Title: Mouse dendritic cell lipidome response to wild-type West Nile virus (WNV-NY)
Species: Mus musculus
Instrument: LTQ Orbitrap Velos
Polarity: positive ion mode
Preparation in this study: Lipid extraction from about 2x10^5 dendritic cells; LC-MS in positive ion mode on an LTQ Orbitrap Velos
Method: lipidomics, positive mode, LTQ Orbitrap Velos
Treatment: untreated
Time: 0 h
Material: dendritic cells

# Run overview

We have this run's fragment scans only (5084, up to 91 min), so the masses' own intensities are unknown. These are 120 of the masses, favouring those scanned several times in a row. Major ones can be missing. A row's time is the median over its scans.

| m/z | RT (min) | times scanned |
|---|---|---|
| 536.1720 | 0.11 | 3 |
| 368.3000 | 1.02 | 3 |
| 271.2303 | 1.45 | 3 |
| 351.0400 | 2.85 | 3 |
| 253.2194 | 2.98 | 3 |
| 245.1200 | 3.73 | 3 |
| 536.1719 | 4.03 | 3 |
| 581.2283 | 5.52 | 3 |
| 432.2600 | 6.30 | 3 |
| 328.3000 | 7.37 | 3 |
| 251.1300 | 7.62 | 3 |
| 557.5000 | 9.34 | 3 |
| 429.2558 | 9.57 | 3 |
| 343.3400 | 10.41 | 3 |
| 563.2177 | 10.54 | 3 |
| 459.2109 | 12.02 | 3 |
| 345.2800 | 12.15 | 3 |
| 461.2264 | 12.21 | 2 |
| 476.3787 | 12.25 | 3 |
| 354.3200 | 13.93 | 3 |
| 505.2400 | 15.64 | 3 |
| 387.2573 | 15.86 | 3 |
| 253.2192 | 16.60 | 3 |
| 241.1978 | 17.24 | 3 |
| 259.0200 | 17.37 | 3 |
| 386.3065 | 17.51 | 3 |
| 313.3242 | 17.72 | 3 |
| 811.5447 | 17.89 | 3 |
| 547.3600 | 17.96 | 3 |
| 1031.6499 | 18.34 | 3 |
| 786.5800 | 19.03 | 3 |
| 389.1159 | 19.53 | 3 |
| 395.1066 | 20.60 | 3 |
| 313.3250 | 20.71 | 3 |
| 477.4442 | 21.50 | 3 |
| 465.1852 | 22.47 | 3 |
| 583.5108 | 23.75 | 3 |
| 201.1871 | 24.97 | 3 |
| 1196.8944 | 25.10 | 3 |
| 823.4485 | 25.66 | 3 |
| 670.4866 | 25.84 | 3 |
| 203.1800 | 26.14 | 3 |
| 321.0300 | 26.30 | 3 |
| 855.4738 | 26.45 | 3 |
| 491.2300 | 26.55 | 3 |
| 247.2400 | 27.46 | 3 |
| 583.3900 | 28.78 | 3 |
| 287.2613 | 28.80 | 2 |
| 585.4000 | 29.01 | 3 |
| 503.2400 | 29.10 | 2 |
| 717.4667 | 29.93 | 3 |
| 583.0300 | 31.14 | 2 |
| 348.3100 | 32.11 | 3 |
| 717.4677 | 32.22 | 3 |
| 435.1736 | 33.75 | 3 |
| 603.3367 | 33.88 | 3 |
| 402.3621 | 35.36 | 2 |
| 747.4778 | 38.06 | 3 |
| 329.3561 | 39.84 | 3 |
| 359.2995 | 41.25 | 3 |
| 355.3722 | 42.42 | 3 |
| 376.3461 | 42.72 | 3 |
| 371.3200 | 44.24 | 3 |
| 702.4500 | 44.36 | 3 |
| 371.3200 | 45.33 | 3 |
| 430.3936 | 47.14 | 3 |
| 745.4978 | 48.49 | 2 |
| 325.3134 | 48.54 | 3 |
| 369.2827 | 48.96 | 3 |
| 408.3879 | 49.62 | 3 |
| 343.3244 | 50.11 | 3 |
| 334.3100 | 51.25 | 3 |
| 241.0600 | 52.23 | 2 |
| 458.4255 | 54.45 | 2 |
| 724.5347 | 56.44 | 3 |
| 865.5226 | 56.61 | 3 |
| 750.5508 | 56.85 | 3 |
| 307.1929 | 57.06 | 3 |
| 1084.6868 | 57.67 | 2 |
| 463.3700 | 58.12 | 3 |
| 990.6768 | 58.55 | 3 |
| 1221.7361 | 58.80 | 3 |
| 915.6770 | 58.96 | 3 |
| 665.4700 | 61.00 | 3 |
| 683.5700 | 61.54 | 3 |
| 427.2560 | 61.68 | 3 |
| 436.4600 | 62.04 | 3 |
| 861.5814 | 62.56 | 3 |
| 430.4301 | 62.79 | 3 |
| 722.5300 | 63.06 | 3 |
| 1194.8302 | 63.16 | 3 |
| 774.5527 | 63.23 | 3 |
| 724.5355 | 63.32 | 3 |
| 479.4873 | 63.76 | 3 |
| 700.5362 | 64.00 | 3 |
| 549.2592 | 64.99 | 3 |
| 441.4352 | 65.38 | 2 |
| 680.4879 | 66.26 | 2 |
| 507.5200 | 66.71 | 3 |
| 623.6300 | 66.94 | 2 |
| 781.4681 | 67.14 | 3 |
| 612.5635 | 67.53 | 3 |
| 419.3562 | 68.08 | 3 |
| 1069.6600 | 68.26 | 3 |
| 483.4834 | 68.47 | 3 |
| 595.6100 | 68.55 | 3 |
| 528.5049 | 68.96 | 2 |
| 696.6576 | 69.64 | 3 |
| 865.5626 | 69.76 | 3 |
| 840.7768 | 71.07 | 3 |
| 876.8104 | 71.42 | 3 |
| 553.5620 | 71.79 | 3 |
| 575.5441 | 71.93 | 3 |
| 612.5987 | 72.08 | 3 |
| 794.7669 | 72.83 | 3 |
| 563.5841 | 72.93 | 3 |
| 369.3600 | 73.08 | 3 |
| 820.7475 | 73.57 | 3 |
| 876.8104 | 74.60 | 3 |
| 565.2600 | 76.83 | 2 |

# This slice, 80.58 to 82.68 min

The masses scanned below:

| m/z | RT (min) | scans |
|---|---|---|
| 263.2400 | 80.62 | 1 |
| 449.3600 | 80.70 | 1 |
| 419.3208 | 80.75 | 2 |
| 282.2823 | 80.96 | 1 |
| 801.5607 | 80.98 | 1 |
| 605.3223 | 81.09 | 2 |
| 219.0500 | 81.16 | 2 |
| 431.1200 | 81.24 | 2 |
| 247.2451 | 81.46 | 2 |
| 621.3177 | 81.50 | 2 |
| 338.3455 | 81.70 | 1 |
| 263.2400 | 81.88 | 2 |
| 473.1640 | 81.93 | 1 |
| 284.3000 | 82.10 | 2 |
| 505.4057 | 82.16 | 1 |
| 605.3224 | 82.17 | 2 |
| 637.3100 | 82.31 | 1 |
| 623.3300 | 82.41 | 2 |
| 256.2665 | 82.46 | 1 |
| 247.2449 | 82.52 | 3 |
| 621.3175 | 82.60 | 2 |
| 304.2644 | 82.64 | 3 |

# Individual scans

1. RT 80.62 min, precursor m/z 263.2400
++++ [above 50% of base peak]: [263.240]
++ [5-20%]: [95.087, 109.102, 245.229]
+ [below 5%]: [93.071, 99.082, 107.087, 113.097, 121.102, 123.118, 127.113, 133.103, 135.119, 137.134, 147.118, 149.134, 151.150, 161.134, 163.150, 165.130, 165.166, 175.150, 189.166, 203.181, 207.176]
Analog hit: FA 14:1 | [M+H-H2O]+ | delta +54.0470 | +C4H6. That gives C18H31O+. The link is tentative.
Fragment ions: 263.240: C18H31O+ precursor | 245.229: C18H29+ loss of H2O | 207.176: C14H23O+ loss of C4H8 | 203.181: C15H23+ loss of C3H8O | 189.166: C14H21+ loss of C4H10O | 175.150: C13H19+ loss of C5H12O | 165.166: C12H21+ loss of C6H10O | 165.130: C11H17O+ loss of C7H14 | 163.150: C12H19+ loss of C6H12O | 161.134: C12H17+ loss of C6H14O | 151.150: C11H19+ loss of C7H12O | 149.134: C11H17+ loss of C7H14O | 147.118: C11H15+ loss of C7H16O | 137.134: C10H17+ loss of C8H14O | 135.119: C10H15+ loss of C8H16O | 133.103: C10H13+ loss of C8H18O | 127.113: C8H15O+ loss of C10H16 | 123.118: C9H15+ loss of C9H16O | 121.102: C9H13+ loss of C9H18O | 113.097: C7H13O+ loss of C11H18 | 109.102: C8H13+ loss of C10H18O | 107.087: C8H11+ loss of C10H20O | 99.082: C6H11O+ loss of C12H20 | 95.087: C7H11+ loss of C11H20O | 93.071: C7H9+ loss of C11H22O

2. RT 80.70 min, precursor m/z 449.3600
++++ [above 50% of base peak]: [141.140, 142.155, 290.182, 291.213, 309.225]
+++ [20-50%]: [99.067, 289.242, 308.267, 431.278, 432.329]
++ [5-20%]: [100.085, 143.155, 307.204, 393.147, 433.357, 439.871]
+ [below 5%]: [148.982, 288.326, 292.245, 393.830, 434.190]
Fragments with one fitting formula: 143.155 C8H19N2+, 141.140 C8H17N2+.

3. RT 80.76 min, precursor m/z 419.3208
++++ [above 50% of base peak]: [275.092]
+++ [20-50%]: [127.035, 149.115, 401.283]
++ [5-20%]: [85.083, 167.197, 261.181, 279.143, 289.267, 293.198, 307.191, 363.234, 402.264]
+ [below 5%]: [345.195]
Ion formula probably C26H43O4+. This scan alone may not settle the call. Some main peaks are unassigned, so the spectrum may be mixed.

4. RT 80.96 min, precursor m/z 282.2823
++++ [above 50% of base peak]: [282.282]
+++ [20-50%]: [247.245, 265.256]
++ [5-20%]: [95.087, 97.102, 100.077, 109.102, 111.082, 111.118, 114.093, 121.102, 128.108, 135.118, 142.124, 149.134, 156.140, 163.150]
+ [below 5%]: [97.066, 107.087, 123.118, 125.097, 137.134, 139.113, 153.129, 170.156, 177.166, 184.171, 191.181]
A weak lead: FA 18:1 amide, C18H35NO, [M+H]+. Confidence 0.53.
Fragment ions: 282.282: C18H36NO+ precursor | 265.256: C18H33O+ loss of NH3 | 247.245: C18H31+ loss of H2O + NH3 | 184.171: C11H22NO+ loss of C7H14 | 170.156: C10H20NO+ loss of C8H16 | 156.140: C9H18NO+ loss of C9H18 | 153.129: C10H17O+ loss of C8H19N | 149.134: C11H17+ | 142.124: C8H16NO+ loss of C10H20 | 139.113: C9H15O+ loss of C9H21N | 137.134: C10H17+ loss of C8H19NO | 135.118: C10H15+ | 128.108: C7H14NO+ loss of C11H22 | 125.097: C8H13O+ loss of C10H23N | 123.118: C9H15+ loss of C9H21NO | 121.102: C9H13+ | 114.093: C6H12NO+ loss of C12H24 | 111.118: C8H15+ loss of C10H21NO | 111.082: C7H11O+ loss of C11H25N | 109.102: C8H13+ loss of C10H23NO | 107.087: C8H11+ | 100.077: C5H10NO+ loss of C13H26 | 97.102: C7H13+ loss of C11H23NO | 97.066: C6H9O+ loss of C12H27N | 95.087: C7H11+ loss of C11H25NO

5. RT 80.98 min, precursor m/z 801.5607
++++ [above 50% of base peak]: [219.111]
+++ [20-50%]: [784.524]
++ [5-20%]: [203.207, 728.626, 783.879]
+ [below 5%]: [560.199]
Tentatively Irganox 3114, CC(C)(C)c1cc(Cn2c(=O)n(Cc3cc(C(C)(C)C)c(O)c(C(C)(C)C)c3)c(=O)n(Cc3cc(C(C)(C)C)c(O)c(C(C)(C)C)c3)c2=O)cc(C(C)(C)C)c1O (C48H69N3O6, [M+NH4]+). This scan alone may not settle the call. Confidence 0.62.
Fragment ions: 219.111: C7H15N4O4+
Ranked candidates for C48H69N3O6 [M+NH4]+: Irganox 3114, CC(C)(C)c1cc(Cn2c(=O)n(Cc3cc(C(C)(C)C)c(O)c(C(C)(C)C)c3)c(=O)n(Cc3cc(C(C)(C)C)c(O)c(C(C)(C)C)c3)c2=O)cc(C(C)(C)C)c1O, p=62% | not listed, p=38%

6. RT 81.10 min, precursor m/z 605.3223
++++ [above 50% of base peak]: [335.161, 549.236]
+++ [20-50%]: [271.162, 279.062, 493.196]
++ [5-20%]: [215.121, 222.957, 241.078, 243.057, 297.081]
Likely Bis (2,4-di-tert-butylphenyl) pentaerythritol diphosphite, CC(C)(C)c1ccc(OP2OCC3(CO2)COP(Oc2ccc(C(C)(C)C)cc2C(C)(C)C)OC3)c(C(C)(C)C)c1 (C33H50O6P2, [M+H]+). Confidence 0.73. Likely class: Benzene and substituted derivatives. This scan alone may not settle the call.
Fragment ions: 493.196: C25H35O6P2+ loss of C8H16 | 222.957: C5H5O6P2+
Ranked candidates for C33H50O6P2 [M+H]+: Bis (2,4-di-tert-butylphenyl) pentaerythritol diphosphite, CC(C)(C)c1ccc(OP2OCC3(CO2)COP(Oc2ccc(C(C)(C)C)cc2C(C)(C)C)OC3)c(C(C)(C)C)c1, p=73% | not listed, p=27%

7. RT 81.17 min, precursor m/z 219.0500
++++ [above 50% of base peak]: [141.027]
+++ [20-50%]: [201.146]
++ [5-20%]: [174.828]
Composition C12H11O2S+; not identified further. This scan alone may not settle the call. Some main peaks are unassigned, so the spectrum may be mixed.

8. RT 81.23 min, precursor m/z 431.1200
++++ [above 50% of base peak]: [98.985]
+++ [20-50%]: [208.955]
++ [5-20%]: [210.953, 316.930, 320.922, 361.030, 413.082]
Formula candidates: C16H24NaO12+, score 0.38.

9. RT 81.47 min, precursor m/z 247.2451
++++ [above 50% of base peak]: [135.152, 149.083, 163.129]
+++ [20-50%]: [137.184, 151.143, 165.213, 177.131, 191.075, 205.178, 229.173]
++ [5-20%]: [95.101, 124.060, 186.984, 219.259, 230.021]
Composition C18H31+; not identified further. This scan alone may not settle the call. Some main peaks are unassigned, so the spectrum may be mixed.

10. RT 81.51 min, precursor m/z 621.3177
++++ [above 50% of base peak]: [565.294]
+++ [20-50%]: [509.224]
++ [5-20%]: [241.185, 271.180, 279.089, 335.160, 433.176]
C33H51O7P2+; most likely C33H50O7P2 as [M+H]+. No structure assigned. Confidence 0.89. Likely class: Benzene and substituted derivatives. This scan alone may not settle the call.
Fragment ions: 565.294: C30H47O6P2+ loss of C3H4O | 509.224: C26H39O6P2+ loss of C7H12O | 433.176: C23H31O4P2+ loss of C10H20O3
Ranked candidates for C33H50O7P2 [M+H]+: CC(C)(C)c1ccc(OP2OCC3(CO2)COP(=O)(Oc2ccc(C(C)(C)C)cc2C(C)(C)C)OC3)c(C(C)(C)C)c1, p=29% | CC(C)(C)c1ccc(OP2(=O)OCC3(CO2)COP(=O)(c2ccc(C(C)(C)C)cc2C(C)(C)C)OC3)c(C(C)(C)C)c1 (in silico), p=3% | not listed, p=68%

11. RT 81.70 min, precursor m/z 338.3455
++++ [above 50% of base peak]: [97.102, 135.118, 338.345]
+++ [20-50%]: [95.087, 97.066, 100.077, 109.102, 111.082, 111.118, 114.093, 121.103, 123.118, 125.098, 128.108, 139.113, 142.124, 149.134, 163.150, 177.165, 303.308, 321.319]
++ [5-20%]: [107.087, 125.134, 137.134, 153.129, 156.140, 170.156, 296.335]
[M+H]+ of FA 22:1 amide, C22H43NO. Confidence 0.97.
Fragment ions: 338.345: C22H44NO+ precursor | 321.319: C22H41O+ loss of NH3 | 303.308: C22H39+ loss of H2O + NH3 | 296.335: C20H42N+ loss of C2H2O | 177.165: C13H21+ | 170.156: C10H20NO+ loss of C12H24 | 163.150: C12H19+ | 156.140: C9H18NO+ loss of C13H26 | 153.129: C10H17O+ loss of C12H27N | 149.134: C11H17+ | 142.124: C8H16NO+ loss of C14H28 | 139.113: C9H15O+ loss of C13H29N | 137.134: C10H17+ | 135.118: C10H15+ | 128.108: C7H14NO+ | 125.134: C9H17+ | 125.098: C8H13O+ | 123.118: C9H15+ | 121.103: C9H13+ | 114.093: C6H12NO+ | 111.118: C8H15+ | 111.082: C7H11O+ | 109.102: C8H13+ | 107.087: C8H11+ | 100.077: C5H10NO+ | 97.102: C7H13+ | 97.066: C6H9O+ | 95.087: C7H11+

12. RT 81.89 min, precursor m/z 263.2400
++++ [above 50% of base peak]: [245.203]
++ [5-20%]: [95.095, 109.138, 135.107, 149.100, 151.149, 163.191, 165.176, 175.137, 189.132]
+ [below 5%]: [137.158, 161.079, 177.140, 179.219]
Composition C18H31O+; not identified further. This scan alone may not settle the call. Some main peaks are unassigned, so the spectrum may be mixed.

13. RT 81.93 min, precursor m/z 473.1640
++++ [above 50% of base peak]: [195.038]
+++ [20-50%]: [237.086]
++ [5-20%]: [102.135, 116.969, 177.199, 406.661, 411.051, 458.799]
Formula candidates: C24H24F3N4OS+, score 0.26.

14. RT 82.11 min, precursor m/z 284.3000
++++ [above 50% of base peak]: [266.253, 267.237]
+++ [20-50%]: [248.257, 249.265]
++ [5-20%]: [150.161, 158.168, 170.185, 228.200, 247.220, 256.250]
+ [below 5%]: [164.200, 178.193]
Losses from the precursor: H2O + NH3 to 249.265.

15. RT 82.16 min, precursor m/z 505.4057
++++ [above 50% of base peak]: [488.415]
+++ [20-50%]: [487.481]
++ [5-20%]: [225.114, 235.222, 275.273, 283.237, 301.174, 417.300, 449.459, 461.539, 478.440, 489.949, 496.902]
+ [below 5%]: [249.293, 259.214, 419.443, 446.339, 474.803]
Ion formula probably C30H53N2O4+. This scan alone may not settle the call. Some main peaks are unassigned, so the spectrum may be mixed.

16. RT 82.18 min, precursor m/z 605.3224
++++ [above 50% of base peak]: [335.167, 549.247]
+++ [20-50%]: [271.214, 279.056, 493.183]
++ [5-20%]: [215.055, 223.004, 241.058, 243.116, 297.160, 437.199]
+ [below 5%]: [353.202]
Likely Bis (2,4-di-tert-butylphenyl) pentaerythritol diphosphite, CC(C)(C)c1ccc(OP2OCC3(CO2)COP(Oc2ccc(C(C)(C)C)cc2C(C)(C)C)OC3)c(C(C)(C)C)c1 (C33H50O6P2, [M+H]+). Confidence 0.73. Likely class: Benzene and substituted derivatives. This scan alone may not settle the call.
Fragment ions: 279.056: C10H17O5P2+ | 243.116: C12H20O3P+
Ranked candidates for C33H50O6P2 [M+H]+: Bis (2,4-di-tert-butylphenyl) pentaerythritol diphosphite, CC(C)(C)c1ccc(OP2OCC3(CO2)COP(Oc2ccc(C(C)(C)C)cc2C(C)(C)C)OC3)c(C(C)(C)C)c1, p=73% | not listed, p=27%

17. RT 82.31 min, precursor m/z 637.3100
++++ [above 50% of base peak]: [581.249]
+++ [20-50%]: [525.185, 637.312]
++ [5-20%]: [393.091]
Losses from the precursor: C4H8 to 581.249. Formula candidates: C29H49O15+, score 0.32.

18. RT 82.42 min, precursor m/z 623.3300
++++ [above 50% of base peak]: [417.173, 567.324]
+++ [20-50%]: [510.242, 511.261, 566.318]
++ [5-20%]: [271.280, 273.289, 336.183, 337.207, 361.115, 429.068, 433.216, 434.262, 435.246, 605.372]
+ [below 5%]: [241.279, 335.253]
Level 4: C35H39FN8O2 | [M+H]+.

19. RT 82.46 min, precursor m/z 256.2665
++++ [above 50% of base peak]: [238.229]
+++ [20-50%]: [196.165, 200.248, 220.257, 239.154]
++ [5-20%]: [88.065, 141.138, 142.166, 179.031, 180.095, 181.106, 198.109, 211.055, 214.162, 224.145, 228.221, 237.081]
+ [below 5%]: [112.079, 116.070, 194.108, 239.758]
Ion formula probably C16H34NO+. This scan alone may not settle the call. Some main peaks are unassigned, so the spectrum may be mixed.

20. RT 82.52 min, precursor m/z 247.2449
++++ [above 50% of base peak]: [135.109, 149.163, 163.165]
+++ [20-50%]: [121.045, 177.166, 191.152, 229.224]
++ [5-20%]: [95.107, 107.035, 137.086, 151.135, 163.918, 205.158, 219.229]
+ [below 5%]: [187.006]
Composition C18H31+; not identified further. This scan alone may not settle the call. Some main peaks are unassigned, so the spectrum may be mixed.

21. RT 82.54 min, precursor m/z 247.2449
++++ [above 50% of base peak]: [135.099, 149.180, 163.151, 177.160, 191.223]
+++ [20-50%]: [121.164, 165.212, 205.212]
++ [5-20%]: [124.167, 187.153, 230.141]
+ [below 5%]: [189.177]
Composition C18H31+; not identified further. This scan alone may not settle the call. Some main peaks are unassigned, so the spectrum may be mixed.

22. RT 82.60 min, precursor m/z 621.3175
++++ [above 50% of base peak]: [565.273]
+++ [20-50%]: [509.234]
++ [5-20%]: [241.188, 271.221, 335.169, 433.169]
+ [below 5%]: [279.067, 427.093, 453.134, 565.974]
Composition C33H51O7P2+; not identified further. This scan alone may not settle the call.

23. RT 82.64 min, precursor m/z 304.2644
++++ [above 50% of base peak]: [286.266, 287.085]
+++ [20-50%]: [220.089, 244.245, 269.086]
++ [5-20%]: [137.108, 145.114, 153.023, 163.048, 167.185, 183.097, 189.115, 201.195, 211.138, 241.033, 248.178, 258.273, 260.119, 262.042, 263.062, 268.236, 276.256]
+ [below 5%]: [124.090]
Composition C18H35NNaO+; not identified further. This ion alone may not settle the call. Some main peaks are unassigned, so the spectrum may be mixed.

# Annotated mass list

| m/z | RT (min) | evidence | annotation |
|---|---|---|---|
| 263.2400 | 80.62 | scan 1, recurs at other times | C18H31O+ (perhaps background, or a peak's tail) |
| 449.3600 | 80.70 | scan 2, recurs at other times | no label (perhaps background, or a peak's tail) |
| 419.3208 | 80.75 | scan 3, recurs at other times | tentatively C26H43O4+ (the spectrum may be mixed) (perhaps background, or a peak's tail) |
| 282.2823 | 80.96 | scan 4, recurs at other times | tentatively FA 18:1 amide, C18H35NO [M+H]+, usually a lab contaminant (perhaps background, or a peak's tail) |
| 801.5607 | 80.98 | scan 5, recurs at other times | tentatively Irganox 3114, C48H69N3O6 [M+NH4]+, usually a lab contaminant (perhaps background, or a peak's tail) |
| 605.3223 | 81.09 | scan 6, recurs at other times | likely Bis (2,4-di-tert-butylphenyl) pentaerythritol diphosphite, C33H50O6P2 [M+H]+, usually a lab contaminant (perhaps background, or a peak's tail) |
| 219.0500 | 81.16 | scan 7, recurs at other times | probably C12H11O2S+ (the spectrum may be mixed) (perhaps background, or a peak's tail) |
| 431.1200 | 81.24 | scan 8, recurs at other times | no label (perhaps background, or a peak's tail) |
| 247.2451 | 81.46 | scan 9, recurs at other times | probably C18H31+ (the spectrum may be mixed) (perhaps background, or a peak's tail) |
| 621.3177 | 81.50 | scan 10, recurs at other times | probably C33H50O7P2 [M+H]+ (perhaps background, or a peak's tail) |
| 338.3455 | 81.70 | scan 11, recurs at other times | FA 22:1 amide, C22H43NO [M+H]+, usually a lab contaminant (perhaps background, or a peak's tail) |
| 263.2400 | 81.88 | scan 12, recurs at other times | probably C18H31O+ (the spectrum may be mixed) (perhaps background, or a peak's tail) |
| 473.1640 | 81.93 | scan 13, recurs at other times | no label (perhaps background, or a peak's tail) |
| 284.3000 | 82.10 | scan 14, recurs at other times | no label (perhaps background, or a peak's tail) |
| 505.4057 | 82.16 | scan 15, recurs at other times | tentatively C30H53N2O4+ (the spectrum may be mixed) (perhaps background, or a peak's tail) |
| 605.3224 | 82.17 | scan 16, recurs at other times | likely Bis (2,4-di-tert-butylphenyl) pentaerythritol diphosphite, C33H50O6P2 [M+H]+, usually a lab contaminant (perhaps background, or a peak's tail) |
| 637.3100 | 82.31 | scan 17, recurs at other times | no label (perhaps background, or a peak's tail) |
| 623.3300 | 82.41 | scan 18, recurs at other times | probably C35H39FN8O2 [M+H]+ (perhaps background, or a peak's tail) |
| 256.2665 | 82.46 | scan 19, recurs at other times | tentatively C16H34NO+ (the spectrum may be mixed) (perhaps background, or a peak's tail) |
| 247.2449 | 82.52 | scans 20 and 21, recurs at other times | probably C18H31+ (the spectrum may be mixed) (perhaps background, or a peak's tail) |
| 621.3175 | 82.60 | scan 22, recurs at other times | probably C33H51O7P2+ (perhaps background, or a peak's tail) |
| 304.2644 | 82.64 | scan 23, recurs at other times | probably C18H35NNaO+ (the spectrum may be mixed) (perhaps background, or a peak's tail) |